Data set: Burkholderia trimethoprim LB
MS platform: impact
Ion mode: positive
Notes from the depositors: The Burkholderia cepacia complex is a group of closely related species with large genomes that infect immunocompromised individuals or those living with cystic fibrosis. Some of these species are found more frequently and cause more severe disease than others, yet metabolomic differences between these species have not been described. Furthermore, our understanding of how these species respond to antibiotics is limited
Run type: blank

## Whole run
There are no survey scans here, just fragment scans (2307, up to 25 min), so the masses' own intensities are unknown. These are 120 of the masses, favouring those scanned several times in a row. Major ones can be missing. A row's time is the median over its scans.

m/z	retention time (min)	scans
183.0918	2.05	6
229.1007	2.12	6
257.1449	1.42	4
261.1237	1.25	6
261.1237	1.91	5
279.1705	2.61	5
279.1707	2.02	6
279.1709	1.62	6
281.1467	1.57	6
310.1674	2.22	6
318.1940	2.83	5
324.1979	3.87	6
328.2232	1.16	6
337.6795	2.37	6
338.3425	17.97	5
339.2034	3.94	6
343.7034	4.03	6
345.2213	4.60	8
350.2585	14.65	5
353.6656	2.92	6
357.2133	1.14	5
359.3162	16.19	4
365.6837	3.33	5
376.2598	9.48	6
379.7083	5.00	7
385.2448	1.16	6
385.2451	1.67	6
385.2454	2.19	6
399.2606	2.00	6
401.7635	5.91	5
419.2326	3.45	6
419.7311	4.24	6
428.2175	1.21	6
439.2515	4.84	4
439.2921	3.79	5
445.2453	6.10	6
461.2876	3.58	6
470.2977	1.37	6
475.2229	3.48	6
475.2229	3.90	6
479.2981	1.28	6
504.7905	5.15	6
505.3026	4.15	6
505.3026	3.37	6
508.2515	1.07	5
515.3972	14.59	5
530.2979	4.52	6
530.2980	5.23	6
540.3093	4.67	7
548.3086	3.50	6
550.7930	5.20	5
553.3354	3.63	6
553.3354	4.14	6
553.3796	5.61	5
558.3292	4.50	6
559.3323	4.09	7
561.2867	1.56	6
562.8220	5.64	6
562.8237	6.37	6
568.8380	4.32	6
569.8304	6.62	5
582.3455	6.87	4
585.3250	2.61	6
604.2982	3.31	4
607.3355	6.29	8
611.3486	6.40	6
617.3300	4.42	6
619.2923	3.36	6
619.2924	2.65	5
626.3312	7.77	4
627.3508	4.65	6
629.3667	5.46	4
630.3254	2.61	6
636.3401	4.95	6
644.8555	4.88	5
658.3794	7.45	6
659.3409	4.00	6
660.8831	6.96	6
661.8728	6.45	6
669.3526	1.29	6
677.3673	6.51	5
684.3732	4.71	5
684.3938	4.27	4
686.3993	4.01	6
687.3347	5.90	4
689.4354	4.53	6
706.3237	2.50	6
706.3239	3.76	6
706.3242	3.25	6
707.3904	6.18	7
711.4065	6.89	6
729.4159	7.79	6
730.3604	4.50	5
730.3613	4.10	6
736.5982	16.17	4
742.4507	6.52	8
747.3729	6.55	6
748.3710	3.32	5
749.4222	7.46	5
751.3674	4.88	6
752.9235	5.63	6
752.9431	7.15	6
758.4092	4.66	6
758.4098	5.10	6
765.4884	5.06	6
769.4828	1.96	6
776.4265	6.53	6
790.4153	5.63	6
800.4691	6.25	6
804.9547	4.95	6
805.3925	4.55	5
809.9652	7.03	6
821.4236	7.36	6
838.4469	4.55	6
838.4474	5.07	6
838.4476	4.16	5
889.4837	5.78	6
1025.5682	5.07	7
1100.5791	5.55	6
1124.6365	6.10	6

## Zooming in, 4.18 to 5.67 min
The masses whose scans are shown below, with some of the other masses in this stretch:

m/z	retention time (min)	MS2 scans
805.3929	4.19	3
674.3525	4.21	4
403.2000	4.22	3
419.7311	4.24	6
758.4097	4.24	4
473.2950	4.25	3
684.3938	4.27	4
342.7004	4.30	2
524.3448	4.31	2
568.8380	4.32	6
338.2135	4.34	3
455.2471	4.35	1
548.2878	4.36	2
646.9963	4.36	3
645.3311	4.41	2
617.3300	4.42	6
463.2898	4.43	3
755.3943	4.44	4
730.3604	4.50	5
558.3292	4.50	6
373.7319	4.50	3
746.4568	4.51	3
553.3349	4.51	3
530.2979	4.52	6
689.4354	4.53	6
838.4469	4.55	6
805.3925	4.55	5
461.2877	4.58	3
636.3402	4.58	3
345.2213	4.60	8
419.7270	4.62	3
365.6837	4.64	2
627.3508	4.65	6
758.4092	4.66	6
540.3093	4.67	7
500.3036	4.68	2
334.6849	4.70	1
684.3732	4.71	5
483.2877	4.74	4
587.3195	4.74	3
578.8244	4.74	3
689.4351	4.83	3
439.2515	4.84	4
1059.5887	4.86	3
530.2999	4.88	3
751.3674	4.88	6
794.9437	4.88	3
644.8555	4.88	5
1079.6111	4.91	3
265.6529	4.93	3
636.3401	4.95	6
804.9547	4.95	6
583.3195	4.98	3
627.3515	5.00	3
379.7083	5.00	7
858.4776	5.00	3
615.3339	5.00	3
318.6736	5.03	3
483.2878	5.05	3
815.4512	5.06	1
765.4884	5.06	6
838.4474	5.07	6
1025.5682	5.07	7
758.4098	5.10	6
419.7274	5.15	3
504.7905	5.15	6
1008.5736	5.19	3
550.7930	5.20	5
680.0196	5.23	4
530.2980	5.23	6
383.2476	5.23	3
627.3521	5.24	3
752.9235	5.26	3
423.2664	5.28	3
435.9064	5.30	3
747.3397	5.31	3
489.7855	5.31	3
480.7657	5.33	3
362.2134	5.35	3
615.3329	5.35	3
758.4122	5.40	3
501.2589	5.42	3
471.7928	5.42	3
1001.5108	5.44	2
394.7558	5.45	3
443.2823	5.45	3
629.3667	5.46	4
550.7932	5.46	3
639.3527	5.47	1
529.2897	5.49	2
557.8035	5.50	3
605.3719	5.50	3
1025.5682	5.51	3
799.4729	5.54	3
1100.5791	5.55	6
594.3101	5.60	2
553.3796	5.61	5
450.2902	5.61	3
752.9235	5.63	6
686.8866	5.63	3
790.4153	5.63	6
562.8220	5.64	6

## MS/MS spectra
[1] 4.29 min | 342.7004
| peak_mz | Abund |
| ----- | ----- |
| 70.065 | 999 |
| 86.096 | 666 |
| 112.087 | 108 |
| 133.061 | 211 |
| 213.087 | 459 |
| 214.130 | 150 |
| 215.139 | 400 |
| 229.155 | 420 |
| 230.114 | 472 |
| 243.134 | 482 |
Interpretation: Small ions: 112.087 C5H10N3+, 86.096 C5H12N+, 70.065 C4H8N+.

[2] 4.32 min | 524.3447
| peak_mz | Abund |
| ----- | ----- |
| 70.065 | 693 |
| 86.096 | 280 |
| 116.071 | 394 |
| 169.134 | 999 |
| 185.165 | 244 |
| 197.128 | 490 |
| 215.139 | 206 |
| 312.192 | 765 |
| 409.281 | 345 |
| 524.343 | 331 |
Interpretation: Tentatively CC(C)CC(NC(=O)C(N)C(C)C)C(=O)N1CCCC1C(=O)NC(C(=O)N1CCCC1C(=O)O)C(C)C or a related isomer (C26H45N5O6, [M+H]+). Class: Polypeptides.
Assigned peaks: m/z 524.343 C26H46N5O6+ (precursor); m/z 409.281 C21H37N4O4+; m/z 312.192 C15H26N3O4+; m/z 215.139 C10H19N2O3+; m/z 197.128 C10H17N2O2+; m/z 185.165 C10H21N2O+; m/z 169.134 C9H17N2O+; m/z 116.071 C5H10NO2+; m/z 86.096 C5H12N+; m/z 70.065 C4H8N+

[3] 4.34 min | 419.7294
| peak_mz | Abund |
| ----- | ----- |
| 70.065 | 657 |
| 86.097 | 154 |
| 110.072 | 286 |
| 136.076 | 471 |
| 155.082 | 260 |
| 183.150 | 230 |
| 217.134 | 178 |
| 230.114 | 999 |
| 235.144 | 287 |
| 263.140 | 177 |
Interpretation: Small ions: 155.082 C7H11N2O2+, 136.076 C8H10NO+, 110.072 C5H8N3+, 86.097 C5H12N+, 70.065 C4H8N+.

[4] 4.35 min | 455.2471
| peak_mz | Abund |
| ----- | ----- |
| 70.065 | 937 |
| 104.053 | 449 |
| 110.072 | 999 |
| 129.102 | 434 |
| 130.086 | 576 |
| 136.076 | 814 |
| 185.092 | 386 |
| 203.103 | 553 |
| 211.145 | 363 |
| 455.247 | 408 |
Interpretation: Small ions: 136.076 C8H10NO+, 130.086 C6H12NO2+, 129.102 C6H13N2O+, 70.065 C4H8N+.

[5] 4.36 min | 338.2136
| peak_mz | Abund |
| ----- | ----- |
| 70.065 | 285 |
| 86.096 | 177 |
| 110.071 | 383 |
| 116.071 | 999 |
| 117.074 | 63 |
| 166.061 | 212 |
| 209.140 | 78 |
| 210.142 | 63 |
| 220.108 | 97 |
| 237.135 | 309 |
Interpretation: Small ions: 116.071 C5H10NO2+, 110.071 C5H8N3+, 86.096 C5H12N+, 70.065 C4H8N+.

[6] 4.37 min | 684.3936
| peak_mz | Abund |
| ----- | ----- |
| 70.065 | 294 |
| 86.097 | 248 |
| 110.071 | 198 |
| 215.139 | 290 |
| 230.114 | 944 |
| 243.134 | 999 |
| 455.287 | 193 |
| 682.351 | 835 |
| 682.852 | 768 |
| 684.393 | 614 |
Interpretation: C31H54N7O10+; most likely C31H53N7O10 as [M+H]+. No structure assigned. This scan alone may not settle the call.
Assigned peaks: m/z 684.393 C31H54N7O10+ (precursor); m/z 455.287 C22H39N4O6+; m/z 215.139 C10H19N2O3+; m/z 110.071 C5H8N3+; m/z 86.097 C5H12N+; m/z 70.065 C4H8N+

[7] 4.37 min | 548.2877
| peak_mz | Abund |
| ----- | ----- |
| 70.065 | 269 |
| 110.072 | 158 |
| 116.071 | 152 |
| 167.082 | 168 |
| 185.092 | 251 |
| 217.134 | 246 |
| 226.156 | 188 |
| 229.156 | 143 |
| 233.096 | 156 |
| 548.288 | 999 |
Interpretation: Small ions: 116.071 C5H10NO2+, 70.065 C4H8N+.

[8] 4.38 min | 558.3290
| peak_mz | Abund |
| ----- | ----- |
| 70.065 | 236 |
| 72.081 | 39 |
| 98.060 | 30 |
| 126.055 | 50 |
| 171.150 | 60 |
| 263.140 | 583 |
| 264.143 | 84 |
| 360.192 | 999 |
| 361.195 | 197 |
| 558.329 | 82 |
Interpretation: [M+H]+ of C29H43N5O6; probably CC(C)C(N)C(=O)NC(C(=O)N1CCCC1C(=O)N1CCCC1C(=O)NC(Cc1ccccc1)C(=O)O)C(C)C or a near isomer.
Assigned peaks: m/z 558.329 C29H44N5O6+ (precursor); m/z 360.192 C19H26N3O4+; m/z 263.140 C14H19N2O3+; m/z 171.150 C9H19N2O+; m/z 126.055 C6H8NO2+; m/z 70.065 C4H8N+

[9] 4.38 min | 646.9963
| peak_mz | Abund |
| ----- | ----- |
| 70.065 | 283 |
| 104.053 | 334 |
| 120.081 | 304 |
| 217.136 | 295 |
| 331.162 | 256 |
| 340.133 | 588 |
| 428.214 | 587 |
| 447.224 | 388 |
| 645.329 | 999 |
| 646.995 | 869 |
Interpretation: Small ions: 70.065 C4H8N+.

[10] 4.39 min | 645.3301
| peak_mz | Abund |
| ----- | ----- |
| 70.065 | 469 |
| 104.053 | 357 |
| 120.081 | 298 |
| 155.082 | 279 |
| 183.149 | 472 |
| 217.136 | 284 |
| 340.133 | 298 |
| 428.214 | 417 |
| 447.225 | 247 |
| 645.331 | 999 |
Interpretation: Small ions: 70.065 C4H8N+.

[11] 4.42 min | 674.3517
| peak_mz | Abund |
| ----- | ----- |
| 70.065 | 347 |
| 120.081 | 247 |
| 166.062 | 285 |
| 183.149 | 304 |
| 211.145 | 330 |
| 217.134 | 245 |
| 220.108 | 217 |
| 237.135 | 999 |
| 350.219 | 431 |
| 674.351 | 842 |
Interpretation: C32H48N7O9+; most likely C32H47N7O9 as [M+H]+. No structure assigned.
Assigned peaks: m/z 674.351 C32H48N7O9+ (precursor); m/z 350.219 C17H28N5O3+; m/z 237.135 C11H17N4O2+; m/z 220.108 C11H14N3O2+; m/z 217.134 C13H17N2O+; m/z 211.145 C11H19N2O2+; m/z 166.062 C7H8N3O2+; m/z 70.065 C4H8N+

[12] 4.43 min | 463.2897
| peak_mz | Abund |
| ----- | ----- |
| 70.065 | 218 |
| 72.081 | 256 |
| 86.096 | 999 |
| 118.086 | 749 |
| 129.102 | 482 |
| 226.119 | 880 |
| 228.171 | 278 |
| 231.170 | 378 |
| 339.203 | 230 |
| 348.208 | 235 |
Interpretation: Small ions: 129.102 C6H13N2O+, 118.086 C5H12NO2+, 86.096 C5H12N+, 72.081 C4H10N+, 70.065 C4H8N+.

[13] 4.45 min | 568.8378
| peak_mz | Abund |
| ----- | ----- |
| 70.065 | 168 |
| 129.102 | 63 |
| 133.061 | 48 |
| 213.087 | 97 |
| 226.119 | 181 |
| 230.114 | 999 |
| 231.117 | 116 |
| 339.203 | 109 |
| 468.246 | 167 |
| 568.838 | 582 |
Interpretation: Small ions: 129.102 C6H13N2O+, 70.065 C4H8N+.

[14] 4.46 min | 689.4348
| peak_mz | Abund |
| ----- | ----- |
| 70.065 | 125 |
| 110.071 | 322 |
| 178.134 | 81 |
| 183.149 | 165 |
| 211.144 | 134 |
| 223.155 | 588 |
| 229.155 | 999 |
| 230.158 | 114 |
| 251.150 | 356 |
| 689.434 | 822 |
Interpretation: Tentatively CC(C)CC(NC(=O)C1CCCN1C(=O)C(CC(C)C)NC(=O)C1CCCN1C(=O)C(CC(C)C)NC(=O)C(N)Cc1cnc[nH]1)C(=O)O or a related isomer (C34H56N8O7, [M+H]+).
Assigned peaks: m/z 689.434 C34H57N8O7+ (precursor); m/z 251.150 C12H19N4O2+; m/z 229.155 C11H21N2O3+; m/z 223.155 C11H19N4O+; m/z 211.144 C11H19N2O2+; m/z 178.134 C10H16N3+; m/z 110.071 C5H8N3+; m/z 70.065 C4H8N+
Chance of each structure for C34H56N8O7 [M+H]+: CC(C)CC(NC(=O)C1CCCN1C(=O)C(CC(C)C)NC(=O)C1CCCN1C(=O)C(CC(C)C)NC(=O)C(N)Cc1cnc[nH]1)C(=O)O (0.31); CC(C)CC(N)C(=O)NC(Cc1cnc[nH]1)C(=O)NC(CC(C)C)C(=O)N1CCCC1C(=O)NC(CC(C)C)C(=O)N1CCCC1C(=O)O (0.04); something else (0.65)

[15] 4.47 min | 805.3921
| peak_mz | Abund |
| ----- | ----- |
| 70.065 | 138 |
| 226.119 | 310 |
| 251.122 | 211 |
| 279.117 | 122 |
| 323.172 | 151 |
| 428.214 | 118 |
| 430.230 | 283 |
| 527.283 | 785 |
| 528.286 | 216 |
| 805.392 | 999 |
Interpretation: C37H57N8O10S+; most likely C37H56N8O10S as [M+H]+. No structure assigned.
Assigned peaks: m/z 805.392 C37H57N8O10S+ (precursor); m/z 226.119 C10H16N3O3+; m/z 70.065 C4H8N+
Chance of each structure for C37H56N8O10S [M+H]+: CSCCC(N)C(=O)NC(Cc1ccccc1)C(=O)N1CCCC1C(=O)N1CCCC1C(=O)NC(CCC(N)=O)C(=O)NC(CO)C(=O)NC(C(=O)O)C(C)C (in silico) (0.19); something else (0.81)

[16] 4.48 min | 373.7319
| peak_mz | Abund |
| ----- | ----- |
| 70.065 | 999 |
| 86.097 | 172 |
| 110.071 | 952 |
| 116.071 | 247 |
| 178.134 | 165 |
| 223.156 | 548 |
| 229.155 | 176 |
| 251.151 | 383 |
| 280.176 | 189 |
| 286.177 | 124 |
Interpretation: Small ions: 116.071 C5H10NO2+, 110.071 C5H8N3+, 86.097 C5H12N+, 70.065 C4H8N+.

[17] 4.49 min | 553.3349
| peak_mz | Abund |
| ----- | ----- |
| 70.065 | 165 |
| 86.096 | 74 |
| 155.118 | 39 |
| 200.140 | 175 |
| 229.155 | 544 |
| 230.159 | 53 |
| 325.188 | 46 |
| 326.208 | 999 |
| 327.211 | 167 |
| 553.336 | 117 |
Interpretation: Tentatively CCC(C)C(NC(=O)C(N)CC(N)=O)C(=O)N1CCCC1C(=O)N1CCCC1C(=O)NC(CC(C)C)C(=O)O or a related isomer (C26H44N6O7, [M+H]+).
Assigned peaks: m/z 553.336 C26H45N6O7+ (precursor); m/z 326.208 C16H28N3O4+; m/z 229.155 C11H21N2O3+; m/z 200.140 C9H18N3O2+; m/z 86.096 C5H12N+; m/z 70.065 C4H8N+

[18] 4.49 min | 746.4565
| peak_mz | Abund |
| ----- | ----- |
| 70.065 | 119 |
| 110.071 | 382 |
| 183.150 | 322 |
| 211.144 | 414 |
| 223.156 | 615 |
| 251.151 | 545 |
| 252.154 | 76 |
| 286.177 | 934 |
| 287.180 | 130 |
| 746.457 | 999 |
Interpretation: C36H60N9O8+; most likely C36H59N9O8 as [M+H]+. No structure assigned.
Assigned peaks: m/z 746.457 C36H60N9O8+ (precursor); m/z 251.151 C12H19N4O2+; m/z 223.156 C11H19N4O+; m/z 211.144 C11H19N2O2+; m/z 110.071 C5H8N3+; m/z 70.065 C4H8N+

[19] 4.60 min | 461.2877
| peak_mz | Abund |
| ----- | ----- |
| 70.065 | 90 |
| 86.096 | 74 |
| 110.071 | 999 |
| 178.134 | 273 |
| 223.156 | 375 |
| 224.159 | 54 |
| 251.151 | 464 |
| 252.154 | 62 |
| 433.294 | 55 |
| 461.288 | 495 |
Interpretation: Ranked ion formulas (unconfirmed): C23H37N6O4+ 0.12. Small ions: 110.071 C5H8N3+, 86.096 C5H12N+, 70.065 C4H8N+.

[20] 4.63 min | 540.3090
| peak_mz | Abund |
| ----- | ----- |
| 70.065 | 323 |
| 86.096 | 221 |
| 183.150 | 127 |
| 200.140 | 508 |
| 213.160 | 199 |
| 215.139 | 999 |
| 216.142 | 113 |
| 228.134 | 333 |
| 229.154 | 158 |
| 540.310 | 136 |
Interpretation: Small ions: 86.096 C5H12N+, 70.065 C4H8N+.

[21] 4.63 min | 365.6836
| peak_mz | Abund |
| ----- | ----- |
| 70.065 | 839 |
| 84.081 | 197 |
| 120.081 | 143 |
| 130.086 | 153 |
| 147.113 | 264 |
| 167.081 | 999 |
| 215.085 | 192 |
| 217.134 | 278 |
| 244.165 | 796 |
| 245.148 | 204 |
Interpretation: Small ions: 147.113 C6H15N2O2+, 130.086 C6H12NO2+, 84.081 C5H10N+, 70.065 C4H8N+.

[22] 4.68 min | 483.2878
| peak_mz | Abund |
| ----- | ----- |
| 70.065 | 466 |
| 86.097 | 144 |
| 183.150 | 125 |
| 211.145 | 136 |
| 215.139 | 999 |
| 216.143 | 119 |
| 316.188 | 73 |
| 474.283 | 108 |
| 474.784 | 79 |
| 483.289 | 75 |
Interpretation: Small ions: 86.097 C5H12N+, 70.065 C4H8N+.

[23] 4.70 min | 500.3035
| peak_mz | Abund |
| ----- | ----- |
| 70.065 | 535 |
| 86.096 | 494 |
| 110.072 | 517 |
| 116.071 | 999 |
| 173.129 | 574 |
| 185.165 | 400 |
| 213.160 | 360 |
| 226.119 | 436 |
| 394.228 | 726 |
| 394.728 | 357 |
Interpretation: Small ions: 173.129 C8H17N2O2+, 116.071 C5H10NO2+, 86.096 C5H12N+, 70.065 C4H8N+.

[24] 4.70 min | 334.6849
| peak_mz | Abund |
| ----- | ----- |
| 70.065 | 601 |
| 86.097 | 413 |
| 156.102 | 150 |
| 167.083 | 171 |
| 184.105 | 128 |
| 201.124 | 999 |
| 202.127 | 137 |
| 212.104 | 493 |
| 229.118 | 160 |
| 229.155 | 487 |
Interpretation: Small ions: 86.097 C5H12N+, 70.065 C4H8N+.

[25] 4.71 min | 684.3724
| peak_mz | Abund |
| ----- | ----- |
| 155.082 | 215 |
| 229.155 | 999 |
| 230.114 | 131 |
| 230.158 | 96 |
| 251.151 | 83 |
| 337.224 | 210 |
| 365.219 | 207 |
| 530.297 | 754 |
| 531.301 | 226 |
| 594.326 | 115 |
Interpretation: C34H50N7O8+; most likely C34H49N7O8 as [M+H]+. No structure assigned.
Assigned peaks: m/z 594.326 C27H44N7O8+ (C7H6 lost); m/z 530.297 C27H40N5O6+; m/z 365.219 C18H29N4O4+; m/z 337.224 C17H29N4O3+; m/z 251.151 C12H19N4O2+; m/z 229.155 C11H21N2O3+; m/z 155.082 C7H11N2O2+

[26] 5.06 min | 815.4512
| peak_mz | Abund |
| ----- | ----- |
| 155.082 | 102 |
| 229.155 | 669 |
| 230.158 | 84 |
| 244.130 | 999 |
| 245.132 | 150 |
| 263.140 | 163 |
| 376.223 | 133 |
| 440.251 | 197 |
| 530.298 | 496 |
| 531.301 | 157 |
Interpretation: Small ions: 155.082 C7H11N2O2+.

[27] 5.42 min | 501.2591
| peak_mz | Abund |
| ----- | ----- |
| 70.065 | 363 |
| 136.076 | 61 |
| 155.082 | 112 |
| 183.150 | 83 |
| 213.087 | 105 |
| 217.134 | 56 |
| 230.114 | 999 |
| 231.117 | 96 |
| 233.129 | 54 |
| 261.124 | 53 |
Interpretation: Small ions: 155.082 C7H11N2O2+, 136.076 C8H10NO+, 70.065 C4H8N+.

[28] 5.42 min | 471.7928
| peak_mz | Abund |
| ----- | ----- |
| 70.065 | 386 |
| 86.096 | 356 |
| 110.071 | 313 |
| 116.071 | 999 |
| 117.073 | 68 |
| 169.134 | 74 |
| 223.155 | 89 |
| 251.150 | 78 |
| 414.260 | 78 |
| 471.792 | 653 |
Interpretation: Small ions: 169.134 C9H17N2O+, 116.071 C5H10NO2+, 110.071 C5H8N3+, 86.096 C5H12N+, 70.065 C4H8N+.

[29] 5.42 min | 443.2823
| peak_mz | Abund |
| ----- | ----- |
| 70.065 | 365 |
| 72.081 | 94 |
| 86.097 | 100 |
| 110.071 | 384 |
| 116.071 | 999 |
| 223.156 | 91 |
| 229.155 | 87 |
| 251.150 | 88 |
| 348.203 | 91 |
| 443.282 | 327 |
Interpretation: Small ions: 116.071 C5H10NO2+, 110.071 C5H8N3+, 86.097 C5H12N+, 72.081 C4H10N+, 70.065 C4H8N+.

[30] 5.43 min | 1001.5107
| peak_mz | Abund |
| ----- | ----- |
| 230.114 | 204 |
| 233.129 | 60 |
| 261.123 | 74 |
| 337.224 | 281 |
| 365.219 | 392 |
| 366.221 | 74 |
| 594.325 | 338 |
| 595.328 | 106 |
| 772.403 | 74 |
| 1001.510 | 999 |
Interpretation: Tentatively CCC(C)C(NC(=O)C1CCCN1C(=O)CNC(=O)C1CCCN1C(=O)C(Cc1ccccc1)NC(=O)C1CCCN1C(=O)C(N)Cc1ccc(O)cc1)C(=O)N1CCCC1C(=O)NC(CC(N)=O)C(=O)O or a related isomer (C50H68N10O12, [M+H]+).
Assigned peaks: m/z 1001.510 C50H69N10O12+ (precursor); m/z 337.224 C17H29N4O3+; m/z 261.123 C14H17N2O3+; m/z 233.129 C13H17N2O2+; m/z 230.114 C9H16N3O4+
Chance of each structure for C50H68N10O12 [M+H]+: CCC(C)C(NC(=O)C1CCCN1C(=O)CNC(=O)C1CCCN1C(=O)C(Cc1ccccc1)NC(=O)C1CCCN1C(=O)C(N)Cc1ccc(O)cc1)C(=O)N1CCCC1C(=O)NC(CC(N)=O)C(=O)O (0.38); something else (0.62)

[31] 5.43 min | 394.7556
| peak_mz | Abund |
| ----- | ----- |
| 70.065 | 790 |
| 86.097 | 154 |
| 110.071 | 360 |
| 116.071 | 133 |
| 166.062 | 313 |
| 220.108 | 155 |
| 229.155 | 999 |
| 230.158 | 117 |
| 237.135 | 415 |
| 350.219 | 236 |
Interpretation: Small ions: 116.071 C5H10NO2+, 110.071 C5H8N3+, 86.097 C5H12N+, 70.065 C4H8N+.

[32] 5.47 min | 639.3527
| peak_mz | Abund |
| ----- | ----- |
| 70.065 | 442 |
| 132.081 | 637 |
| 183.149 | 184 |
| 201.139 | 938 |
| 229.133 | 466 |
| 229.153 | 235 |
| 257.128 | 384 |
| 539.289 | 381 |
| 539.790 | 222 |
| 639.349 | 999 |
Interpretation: Best ion formula, uncertain: C33H47N6O7+. This scan alone may not settle the call.
Assigned peaks: m/z 639.349 C33H47N6O7+ (precursor); m/z 257.128 C15H17N2O2+; m/z 229.133 C14H17N2O+; m/z 201.139 C13H17N2+; m/z 132.081 C9H10N+; m/z 70.065 C4H8N+

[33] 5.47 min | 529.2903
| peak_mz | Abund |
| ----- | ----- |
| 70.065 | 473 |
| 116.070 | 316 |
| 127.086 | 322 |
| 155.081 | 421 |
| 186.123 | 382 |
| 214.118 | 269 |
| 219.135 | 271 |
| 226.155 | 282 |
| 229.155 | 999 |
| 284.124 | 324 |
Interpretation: Small ions: 155.081 C7H11N2O2+, 127.086 C6H11N2O+, 116.070 C5H10NO2+, 70.065 C4H8N+.

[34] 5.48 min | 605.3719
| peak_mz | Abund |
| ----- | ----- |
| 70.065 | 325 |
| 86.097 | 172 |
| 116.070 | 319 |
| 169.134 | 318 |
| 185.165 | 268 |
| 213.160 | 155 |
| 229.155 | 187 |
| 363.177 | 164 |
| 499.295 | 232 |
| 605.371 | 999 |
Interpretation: Small ions: 169.134 C9H17N2O+, 116.070 C5H10NO2+, 86.097 C5H12N+, 70.065 C4H8N+.

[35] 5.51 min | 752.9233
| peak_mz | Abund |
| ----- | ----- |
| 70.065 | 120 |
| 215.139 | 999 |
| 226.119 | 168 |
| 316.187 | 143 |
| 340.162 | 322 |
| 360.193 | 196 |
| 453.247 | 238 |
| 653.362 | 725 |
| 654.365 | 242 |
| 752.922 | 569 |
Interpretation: Small ions: 70.065 C4H8N+.

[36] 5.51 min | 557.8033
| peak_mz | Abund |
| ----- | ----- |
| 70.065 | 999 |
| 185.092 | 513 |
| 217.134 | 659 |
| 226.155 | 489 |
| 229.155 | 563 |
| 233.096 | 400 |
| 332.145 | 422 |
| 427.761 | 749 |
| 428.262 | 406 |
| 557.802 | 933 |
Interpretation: Small ions: 70.065 C4H8N+.

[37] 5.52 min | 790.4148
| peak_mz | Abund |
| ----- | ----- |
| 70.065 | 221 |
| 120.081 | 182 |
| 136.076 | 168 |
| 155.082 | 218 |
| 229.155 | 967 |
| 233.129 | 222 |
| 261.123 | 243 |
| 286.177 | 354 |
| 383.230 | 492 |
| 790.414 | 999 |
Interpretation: [M+H]+ of C41H55N7O9; probably CCC(C)C(NC(=O)C1CCCN1C(=O)CNC(=O)C1CCCN1C(=O)C(Cc1ccccc1)NC(=O)C1CCCN1C(=O)C(N)Cc1ccc(O)cc1)C(=O)O or a near isomer.
Assigned peaks: m/z 790.414 C41H56N7O9+ (precursor); m/z 261.123 C14H17N2O3+; m/z 233.129 C13H17N2O2+; m/z 229.155 C11H21N2O3+; m/z 155.082 C7H11N2O2+; m/z 136.076 C8H10NO+; m/z 70.065 C4H8N+

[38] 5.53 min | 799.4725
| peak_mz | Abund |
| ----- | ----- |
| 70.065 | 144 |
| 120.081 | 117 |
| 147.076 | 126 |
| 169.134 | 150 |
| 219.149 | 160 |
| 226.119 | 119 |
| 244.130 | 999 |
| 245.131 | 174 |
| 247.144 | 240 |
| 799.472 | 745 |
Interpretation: C40H63N8O9+; most likely C40H62N8O9 as [M+H]+. No structure assigned. Class: Carboxylic acids and derivatives.
Assigned peaks: m/z 799.472 C40H63N8O9+ (precursor); m/z 247.144 C14H19N2O2+; m/z 226.119 C10H16N3O3+; m/z 219.149 C13H19N2O+; m/z 169.134 C9H17N2O+; m/z 147.076 C5H11N2O3+; m/z 70.065 C4H8N+

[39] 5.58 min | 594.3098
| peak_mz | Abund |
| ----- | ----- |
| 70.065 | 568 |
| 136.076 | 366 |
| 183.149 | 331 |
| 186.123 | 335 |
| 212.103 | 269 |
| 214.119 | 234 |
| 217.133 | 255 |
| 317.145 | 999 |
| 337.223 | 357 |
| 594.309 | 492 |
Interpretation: Small ions: 136.076 C8H10NO+, 70.065 C4H8N+.

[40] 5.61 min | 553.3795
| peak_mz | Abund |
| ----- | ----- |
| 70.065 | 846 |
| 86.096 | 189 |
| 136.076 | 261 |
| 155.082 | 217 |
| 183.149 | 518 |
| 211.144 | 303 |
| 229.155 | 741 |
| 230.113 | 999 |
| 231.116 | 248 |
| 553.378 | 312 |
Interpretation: C28H50N5O6+; most likely C28H49N5O6 as [M+H]+. No structure assigned. What was isolated is the M+1 isotope of that ion.

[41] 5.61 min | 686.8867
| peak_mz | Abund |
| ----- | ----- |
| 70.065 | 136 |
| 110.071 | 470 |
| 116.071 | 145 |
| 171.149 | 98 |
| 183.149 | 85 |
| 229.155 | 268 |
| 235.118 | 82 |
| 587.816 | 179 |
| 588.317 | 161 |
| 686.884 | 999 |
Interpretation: Small ions: 171.149 C9H19N2O+, 116.071 C5H10NO2+, 110.071 C5H8N3+, 70.065 C4H8N+.

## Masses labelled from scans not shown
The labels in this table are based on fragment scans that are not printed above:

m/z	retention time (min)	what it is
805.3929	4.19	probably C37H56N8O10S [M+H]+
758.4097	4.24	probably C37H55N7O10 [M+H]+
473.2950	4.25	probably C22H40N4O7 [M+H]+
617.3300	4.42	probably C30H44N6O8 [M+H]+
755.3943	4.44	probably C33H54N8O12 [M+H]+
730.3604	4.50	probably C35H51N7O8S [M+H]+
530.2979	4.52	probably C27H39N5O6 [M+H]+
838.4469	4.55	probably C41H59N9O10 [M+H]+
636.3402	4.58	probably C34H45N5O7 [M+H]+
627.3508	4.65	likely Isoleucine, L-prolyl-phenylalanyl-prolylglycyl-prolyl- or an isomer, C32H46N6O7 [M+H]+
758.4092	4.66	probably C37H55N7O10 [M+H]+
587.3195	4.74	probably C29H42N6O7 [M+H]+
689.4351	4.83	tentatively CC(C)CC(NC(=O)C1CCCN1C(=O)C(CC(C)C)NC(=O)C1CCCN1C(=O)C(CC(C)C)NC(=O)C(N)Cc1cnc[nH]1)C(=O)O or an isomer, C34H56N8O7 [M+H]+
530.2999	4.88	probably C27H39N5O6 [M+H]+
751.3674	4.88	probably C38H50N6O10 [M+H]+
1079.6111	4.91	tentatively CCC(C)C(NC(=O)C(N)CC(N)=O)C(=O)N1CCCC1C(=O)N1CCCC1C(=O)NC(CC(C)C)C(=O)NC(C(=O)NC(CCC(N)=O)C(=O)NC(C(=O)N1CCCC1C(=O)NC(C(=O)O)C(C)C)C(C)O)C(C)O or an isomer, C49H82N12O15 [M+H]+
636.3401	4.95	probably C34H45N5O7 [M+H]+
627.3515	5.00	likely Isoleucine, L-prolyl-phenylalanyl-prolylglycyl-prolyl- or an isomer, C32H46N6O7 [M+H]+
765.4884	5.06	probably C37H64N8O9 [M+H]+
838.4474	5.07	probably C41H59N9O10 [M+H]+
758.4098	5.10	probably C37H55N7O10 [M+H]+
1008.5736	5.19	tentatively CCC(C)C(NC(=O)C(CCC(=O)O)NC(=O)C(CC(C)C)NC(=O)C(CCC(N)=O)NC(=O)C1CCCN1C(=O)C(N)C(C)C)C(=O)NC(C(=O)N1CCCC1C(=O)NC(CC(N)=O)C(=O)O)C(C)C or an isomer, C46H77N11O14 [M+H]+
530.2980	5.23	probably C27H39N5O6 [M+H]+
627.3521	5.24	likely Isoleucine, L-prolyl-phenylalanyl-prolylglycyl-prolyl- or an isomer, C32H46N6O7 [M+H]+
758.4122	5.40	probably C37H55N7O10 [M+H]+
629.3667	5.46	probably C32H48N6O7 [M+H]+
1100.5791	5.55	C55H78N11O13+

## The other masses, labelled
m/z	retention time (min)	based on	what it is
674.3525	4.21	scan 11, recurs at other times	probably C32H47N7O9 [M+H]+ (perhaps background, or a peak's tail)
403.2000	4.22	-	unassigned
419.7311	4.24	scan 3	unassigned
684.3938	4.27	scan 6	probably C31H53N7O10 [M+H]+
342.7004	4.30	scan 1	unassigned
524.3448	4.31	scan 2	tentatively CC(C)CC(NC(=O)C(N)C(C)C)C(=O)N1CCCC1C(=O)NC(C(=O)N1CCCC1C(=O)O)C(C)C or an isomer, C26H45N5O6 [M+H]+
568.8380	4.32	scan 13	unassigned
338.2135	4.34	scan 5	unassigned
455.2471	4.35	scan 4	unassigned
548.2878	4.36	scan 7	unassigned
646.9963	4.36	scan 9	unassigned
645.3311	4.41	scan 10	unassigned
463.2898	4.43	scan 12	unassigned
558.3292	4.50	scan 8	likely CC(C)C(N)C(=O)NC(C(=O)N1CCCC1C(=O)N1CCCC1C(=O)NC(Cc1ccccc1)C(=O)O)C(C)C or an isomer, C29H43N5O6 [M+H]+
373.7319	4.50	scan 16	unassigned
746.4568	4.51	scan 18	probably C36H59N9O8 [M+H]+
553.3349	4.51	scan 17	tentatively CCC(C)C(NC(=O)C(N)CC(N)=O)C(=O)N1CCCC1C(=O)N1CCCC1C(=O)NC(CC(C)C)C(=O)O or an isomer, C26H44N6O7 [M+H]+
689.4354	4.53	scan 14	tentatively CC(C)CC(NC(=O)C1CCCN1C(=O)C(CC(C)C)NC(=O)C1CCCN1C(=O)C(CC(C)C)NC(=O)C(N)Cc1cnc[nH]1)C(=O)O or an isomer, C34H56N8O7 [M+H]+
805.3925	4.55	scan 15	probably C37H56N8O10S [M+H]+
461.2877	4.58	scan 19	unassigned
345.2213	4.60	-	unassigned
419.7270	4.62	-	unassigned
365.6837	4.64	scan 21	unassigned
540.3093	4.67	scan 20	unassigned
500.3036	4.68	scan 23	unassigned
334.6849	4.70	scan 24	unassigned
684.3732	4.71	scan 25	probably C34H49N7O8 [M+H]+
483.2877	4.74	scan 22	unassigned
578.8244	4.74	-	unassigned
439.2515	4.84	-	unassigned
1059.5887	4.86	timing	probably [2M+H]+ of the molecule that gives 530.2999 (C27H39N5O6)
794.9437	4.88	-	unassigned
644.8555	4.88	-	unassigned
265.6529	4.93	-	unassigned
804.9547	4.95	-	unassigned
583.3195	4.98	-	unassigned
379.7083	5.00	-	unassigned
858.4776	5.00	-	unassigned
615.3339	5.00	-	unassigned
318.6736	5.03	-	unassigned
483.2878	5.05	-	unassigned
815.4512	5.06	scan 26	unassigned
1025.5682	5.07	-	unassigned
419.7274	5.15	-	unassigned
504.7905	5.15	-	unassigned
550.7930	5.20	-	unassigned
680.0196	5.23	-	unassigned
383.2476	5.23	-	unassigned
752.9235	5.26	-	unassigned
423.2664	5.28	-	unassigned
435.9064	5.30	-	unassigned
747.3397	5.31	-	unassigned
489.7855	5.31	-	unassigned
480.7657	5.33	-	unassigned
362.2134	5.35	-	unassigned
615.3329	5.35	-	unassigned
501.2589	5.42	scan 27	unassigned
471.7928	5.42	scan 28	unassigned
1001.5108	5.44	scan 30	tentatively CCC(C)C(NC(=O)C1CCCN1C(=O)CNC(=O)C1CCCN1C(=O)C(Cc1ccccc1)NC(=O)C1CCCN1C(=O)C(N)Cc1ccc(O)cc1)C(=O)N1CCCC1C(=O)NC(CC(N)=O)C(=O)O or an isomer, C50H68N10O12 [M+H]+
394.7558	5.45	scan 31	unassigned
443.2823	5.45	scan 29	unassigned
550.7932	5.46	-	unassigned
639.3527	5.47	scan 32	tentatively C33H47N6O7+
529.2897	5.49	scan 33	unassigned
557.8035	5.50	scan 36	unassigned
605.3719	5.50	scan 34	unassigned
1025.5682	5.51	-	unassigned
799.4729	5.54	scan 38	probably C40H62N8O9 [M+H]+
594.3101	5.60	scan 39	unassigned
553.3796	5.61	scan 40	perhaps an isotope peak of C28H50N5O6+
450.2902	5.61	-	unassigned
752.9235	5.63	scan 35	unassigned
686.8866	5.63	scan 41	unassigned
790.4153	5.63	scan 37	likely CCC(C)C(NC(=O)C1CCCN1C(=O)CNC(=O)C1CCCN1C(=O)C(Cc1ccccc1)NC(=O)C1CCCN1C(=O)C(N)Cc1ccc(O)cc1)C(=O)O or an isomer, C41H55N7O9 [M+H]+
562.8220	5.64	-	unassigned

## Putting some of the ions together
- At 4.88 min, 2 masses probably come from one molecule, C27H39N5O6: 530.2999 [M+H]+ and 1059.5887 [2M+H]+.